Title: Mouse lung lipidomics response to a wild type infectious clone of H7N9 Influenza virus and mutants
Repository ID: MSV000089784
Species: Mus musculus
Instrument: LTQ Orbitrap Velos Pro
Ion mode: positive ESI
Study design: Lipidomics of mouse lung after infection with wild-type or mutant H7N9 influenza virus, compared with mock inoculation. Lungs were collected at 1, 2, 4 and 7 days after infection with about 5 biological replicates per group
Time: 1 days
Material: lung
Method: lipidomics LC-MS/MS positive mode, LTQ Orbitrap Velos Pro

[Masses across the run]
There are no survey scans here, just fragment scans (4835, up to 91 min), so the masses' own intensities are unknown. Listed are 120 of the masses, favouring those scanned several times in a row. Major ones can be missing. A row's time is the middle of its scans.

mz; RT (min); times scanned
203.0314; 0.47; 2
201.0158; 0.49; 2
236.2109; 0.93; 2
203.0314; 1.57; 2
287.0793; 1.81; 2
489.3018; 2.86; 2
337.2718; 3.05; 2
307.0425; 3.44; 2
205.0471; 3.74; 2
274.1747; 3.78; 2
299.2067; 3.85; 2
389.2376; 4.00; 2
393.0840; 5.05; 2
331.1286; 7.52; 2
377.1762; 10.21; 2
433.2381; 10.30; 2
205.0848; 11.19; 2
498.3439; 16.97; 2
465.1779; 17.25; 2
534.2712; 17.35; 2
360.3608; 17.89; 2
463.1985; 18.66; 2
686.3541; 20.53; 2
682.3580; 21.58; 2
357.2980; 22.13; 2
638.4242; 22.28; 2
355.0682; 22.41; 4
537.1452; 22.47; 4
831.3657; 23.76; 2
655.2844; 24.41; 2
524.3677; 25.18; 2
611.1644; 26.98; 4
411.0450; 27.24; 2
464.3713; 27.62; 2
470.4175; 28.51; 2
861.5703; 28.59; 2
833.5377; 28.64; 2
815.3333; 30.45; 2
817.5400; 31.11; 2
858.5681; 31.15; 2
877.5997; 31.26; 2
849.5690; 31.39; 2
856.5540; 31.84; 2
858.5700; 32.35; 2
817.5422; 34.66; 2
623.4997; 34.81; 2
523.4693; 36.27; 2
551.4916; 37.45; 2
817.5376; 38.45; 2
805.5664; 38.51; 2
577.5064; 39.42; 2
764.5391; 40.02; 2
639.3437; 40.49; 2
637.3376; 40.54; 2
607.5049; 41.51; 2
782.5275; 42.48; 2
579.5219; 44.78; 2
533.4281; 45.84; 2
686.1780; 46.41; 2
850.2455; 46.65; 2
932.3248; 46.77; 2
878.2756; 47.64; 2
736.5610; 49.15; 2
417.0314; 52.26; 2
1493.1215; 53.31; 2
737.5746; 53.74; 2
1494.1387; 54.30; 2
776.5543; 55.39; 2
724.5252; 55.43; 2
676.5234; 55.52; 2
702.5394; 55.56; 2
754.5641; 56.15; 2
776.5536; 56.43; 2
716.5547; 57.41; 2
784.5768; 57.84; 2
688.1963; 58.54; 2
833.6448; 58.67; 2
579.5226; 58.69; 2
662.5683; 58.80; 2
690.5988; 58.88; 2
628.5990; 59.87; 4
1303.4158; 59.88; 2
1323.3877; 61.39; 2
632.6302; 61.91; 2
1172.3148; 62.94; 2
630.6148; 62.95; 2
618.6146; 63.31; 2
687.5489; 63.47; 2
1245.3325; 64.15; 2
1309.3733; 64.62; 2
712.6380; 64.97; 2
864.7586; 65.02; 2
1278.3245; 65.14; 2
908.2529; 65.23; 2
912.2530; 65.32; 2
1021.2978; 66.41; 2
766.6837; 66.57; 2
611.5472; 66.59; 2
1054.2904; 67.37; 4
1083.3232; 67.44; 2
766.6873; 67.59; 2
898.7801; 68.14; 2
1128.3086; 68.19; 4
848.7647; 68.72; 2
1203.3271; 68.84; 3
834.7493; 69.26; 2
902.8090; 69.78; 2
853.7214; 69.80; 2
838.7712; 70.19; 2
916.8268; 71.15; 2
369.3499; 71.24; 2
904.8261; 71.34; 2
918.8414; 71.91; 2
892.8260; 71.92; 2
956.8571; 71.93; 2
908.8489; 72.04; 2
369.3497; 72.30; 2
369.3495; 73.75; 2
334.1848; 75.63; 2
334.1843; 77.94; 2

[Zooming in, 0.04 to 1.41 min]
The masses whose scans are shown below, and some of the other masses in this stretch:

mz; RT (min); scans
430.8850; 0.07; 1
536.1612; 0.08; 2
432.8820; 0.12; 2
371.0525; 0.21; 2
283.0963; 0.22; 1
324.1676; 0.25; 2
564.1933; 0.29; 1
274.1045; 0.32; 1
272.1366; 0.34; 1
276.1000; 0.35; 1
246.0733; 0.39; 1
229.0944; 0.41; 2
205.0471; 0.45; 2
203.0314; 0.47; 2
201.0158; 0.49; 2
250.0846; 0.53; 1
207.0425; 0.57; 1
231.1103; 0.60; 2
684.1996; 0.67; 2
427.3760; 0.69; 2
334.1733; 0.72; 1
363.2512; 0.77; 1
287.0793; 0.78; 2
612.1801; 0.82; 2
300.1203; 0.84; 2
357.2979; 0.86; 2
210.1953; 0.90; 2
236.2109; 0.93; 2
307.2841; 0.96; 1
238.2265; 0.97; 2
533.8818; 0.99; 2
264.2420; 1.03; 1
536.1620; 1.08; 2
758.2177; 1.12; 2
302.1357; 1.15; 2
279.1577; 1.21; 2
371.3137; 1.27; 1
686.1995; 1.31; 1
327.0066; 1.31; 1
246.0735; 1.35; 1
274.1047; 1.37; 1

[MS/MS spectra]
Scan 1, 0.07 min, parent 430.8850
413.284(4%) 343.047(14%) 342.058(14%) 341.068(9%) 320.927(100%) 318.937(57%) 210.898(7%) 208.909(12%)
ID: Reads as inorganic or metal-containing ion. A better scan would help confirm this.

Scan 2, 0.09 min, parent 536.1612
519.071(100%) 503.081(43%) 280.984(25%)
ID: Reads as siloxane background ion. A better scan would help confirm this.

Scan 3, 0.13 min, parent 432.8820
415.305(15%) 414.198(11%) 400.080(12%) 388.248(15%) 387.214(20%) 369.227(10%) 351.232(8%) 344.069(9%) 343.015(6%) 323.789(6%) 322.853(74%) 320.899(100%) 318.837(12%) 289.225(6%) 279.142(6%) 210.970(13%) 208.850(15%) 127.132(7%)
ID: Reads as inorganic or metal-containing ion. A better scan would help confirm this.

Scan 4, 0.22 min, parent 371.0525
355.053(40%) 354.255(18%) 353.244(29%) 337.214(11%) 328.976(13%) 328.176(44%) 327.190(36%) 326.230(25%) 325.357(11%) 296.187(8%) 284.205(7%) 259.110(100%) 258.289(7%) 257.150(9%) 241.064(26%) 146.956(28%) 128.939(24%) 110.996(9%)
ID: Reads as metal adduct ion. A better scan would help confirm this.

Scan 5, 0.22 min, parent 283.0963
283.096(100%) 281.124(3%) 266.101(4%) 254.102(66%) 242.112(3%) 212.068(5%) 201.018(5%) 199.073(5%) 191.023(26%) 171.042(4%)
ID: Reads as metal adduct ion.

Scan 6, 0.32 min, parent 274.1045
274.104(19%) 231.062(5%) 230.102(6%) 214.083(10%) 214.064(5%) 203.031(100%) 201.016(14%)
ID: Neutral losses: C2H4O2 to 214.083.

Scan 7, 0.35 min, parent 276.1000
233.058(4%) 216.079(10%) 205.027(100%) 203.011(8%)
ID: Neutral losses: C2H4O2 to 216.079. Ranked ion formulas (unconfirmed): C18H14NO2+, score 0.85. Top candidate: [M+H]+ of C18H13NO2. If C18H14NO2+: fragment formulas: 233.058 C16H9O2+, 216.079 C16H10N+.

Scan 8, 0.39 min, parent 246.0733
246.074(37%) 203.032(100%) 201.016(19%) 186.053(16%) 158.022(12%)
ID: Neutral losses: C2H7N to 201.016, C2H4O2 to 186.053.

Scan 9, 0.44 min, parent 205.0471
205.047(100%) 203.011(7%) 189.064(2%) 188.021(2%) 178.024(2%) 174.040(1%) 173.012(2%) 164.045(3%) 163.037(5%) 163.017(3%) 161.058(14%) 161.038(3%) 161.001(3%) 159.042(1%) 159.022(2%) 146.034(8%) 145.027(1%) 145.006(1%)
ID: Neutral losses: NH3 to 188.021, C2H2O to 163.037, CO2 to 161.058. By mass alone: 174.040 C7H4N5O+.

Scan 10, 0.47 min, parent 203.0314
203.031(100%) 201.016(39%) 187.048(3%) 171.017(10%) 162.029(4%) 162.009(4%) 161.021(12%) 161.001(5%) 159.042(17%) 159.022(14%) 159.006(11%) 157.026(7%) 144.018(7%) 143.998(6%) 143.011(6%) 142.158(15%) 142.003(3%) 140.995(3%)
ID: Neutral losses: C2H2O to 161.021, CO2 to 159.042, CH2O2 to 157.026, C2H4O2 to 143.011.

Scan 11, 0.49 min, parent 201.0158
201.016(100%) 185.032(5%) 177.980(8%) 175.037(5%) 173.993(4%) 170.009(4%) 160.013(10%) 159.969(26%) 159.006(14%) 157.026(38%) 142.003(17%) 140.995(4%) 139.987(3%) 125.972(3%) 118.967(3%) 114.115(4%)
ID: Neutral losses: C2H2O to 159.006, CO2 to 157.026, C2H4O2 to 140.995.

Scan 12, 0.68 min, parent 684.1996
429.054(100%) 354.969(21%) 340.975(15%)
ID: Reads as siloxane background ion. A better scan would help confirm this.

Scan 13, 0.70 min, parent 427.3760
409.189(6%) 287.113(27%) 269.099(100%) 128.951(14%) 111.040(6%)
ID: Composition C26H51O4+; not identified further. A better scan would help confirm this. Much of the strong signal is not assigned to this ion.

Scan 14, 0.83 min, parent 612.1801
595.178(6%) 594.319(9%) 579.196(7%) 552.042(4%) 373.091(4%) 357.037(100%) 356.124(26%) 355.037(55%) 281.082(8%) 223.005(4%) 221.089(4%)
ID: Reads as siloxane background ion. A better scan would help confirm this.

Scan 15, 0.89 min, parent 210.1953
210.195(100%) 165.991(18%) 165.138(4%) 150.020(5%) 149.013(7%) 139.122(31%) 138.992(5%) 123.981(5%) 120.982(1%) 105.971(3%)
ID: Neutral losses: C2H7N to 165.138. By mass alone: 165.138 C10H17N2+, 139.122 C8H15N2+.

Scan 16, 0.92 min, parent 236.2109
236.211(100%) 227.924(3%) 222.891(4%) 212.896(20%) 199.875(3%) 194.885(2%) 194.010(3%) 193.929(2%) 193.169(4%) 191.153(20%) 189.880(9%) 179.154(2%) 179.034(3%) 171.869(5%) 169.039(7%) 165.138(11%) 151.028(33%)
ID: Tentative composition C14H26N3+. The call may need more than this one scan.

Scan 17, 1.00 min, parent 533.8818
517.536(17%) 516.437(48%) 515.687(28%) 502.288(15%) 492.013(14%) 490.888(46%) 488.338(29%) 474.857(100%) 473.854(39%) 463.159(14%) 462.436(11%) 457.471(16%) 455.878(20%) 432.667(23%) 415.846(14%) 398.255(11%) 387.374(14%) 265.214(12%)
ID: Reads as inorganic or metal-containing ion. A better scan would help confirm this.

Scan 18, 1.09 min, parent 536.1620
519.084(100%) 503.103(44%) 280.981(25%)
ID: Reads as siloxane background ion. A better scan would help confirm this.

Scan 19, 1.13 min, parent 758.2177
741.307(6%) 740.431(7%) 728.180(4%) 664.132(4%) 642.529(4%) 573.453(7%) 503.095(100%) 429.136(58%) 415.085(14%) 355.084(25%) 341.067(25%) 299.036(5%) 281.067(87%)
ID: Reads as siloxane background ion. A better scan would help confirm this.

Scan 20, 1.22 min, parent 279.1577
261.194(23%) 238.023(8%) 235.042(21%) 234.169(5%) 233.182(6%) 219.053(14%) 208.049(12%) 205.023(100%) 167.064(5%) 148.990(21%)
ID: Composition C16H23O4+; not identified further. A better scan would help confirm this. Much of the strong signal is not assigned to this ion.

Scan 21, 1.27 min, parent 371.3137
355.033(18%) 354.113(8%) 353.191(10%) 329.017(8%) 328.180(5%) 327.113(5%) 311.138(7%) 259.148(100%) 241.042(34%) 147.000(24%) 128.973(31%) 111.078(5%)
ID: Composition C22H43O4+; not identified further. A better scan would help confirm this. Much of the strong signal is not assigned to this ion.

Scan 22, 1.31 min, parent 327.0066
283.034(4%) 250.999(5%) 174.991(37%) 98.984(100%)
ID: Tentative composition C9H19Cl3O4P+.
Candidates for C9H18Cl3O4P [M+H]+, with the chance of each: Tris(2-chloropropyl) phosphate, CC(Cl)COP(=O)(OCC(C)Cl)OCC(C)Cl: 0.19; Tris(1-chloro-2-propyl)phosphate, CC(CCl)OP(=O)(OC(C)CCl)OC(C)CCl: 0.17; bis(1-chloropropan-2-yl) 2-chloropropyl phosphate, CC(Cl)COP(=O)(OC(C)CCl)OC(C)CCl: 0.06; 1-chloropropan-2-yl bis(2-chloropropyl) phosphate, CC(Cl)COP(=O)(OCC(C)Cl)OC(C)CCl: 0.04; Tris(3-chloropropyl) phosphate, O=P(OCCCCl)(OCCCCl)OCCCCl: 0.04; none of these: 0.50

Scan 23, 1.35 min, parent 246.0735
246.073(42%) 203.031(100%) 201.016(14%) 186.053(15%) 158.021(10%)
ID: Neutral losses: C2H7N to 201.016, C2H4O2 to 186.053.

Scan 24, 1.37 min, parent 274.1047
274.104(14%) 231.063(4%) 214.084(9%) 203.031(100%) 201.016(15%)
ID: Unknown.

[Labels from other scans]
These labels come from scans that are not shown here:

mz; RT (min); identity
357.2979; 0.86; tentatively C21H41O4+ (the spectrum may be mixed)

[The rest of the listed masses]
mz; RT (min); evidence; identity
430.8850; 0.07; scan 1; probably an inorganic or metal-containing ion
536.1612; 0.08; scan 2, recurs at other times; probably a siloxane background ion (perhaps background, or a peak's tail)
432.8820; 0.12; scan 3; probably an inorganic or metal-containing ion
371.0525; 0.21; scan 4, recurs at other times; probably a metal adduct ion (perhaps background, or a peak's tail)
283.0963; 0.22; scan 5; probably a metal adduct ion
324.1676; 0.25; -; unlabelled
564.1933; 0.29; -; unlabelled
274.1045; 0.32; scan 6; unlabelled
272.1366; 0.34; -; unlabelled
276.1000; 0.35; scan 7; unlabelled
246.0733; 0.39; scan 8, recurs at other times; unlabelled (perhaps background, or a peak's tail)
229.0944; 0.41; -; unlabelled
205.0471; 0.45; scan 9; unlabelled
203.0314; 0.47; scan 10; unlabelled
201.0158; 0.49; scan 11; unlabelled
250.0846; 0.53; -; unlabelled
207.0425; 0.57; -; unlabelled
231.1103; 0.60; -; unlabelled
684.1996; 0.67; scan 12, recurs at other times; probably a siloxane background ion (perhaps background, or a peak's tail)
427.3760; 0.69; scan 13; probably C26H51O4+ (the spectrum may be mixed)
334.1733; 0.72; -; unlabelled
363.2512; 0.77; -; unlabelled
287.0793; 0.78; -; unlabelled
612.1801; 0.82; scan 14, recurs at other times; probably a siloxane background ion (perhaps background, or a peak's tail)
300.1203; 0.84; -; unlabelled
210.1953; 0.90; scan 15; unlabelled
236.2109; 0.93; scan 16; tentatively C14H26N3+
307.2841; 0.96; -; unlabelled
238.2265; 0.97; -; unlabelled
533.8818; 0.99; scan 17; probably an inorganic or metal-containing ion
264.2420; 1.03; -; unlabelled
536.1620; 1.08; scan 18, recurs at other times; probably a siloxane background ion (perhaps background, or a peak's tail)
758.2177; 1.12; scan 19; probably a siloxane background ion
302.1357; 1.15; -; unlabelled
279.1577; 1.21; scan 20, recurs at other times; probably C16H23O4+ (the spectrum may be mixed) (perhaps background, or a peak's tail)
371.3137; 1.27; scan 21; probably C22H43O4+ (the spectrum may be mixed)
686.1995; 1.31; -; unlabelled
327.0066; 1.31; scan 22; tentatively C9H19Cl3O4P+
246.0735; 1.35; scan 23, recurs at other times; unlabelled (perhaps background, or a peak's tail)
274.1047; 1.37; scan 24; unlabelled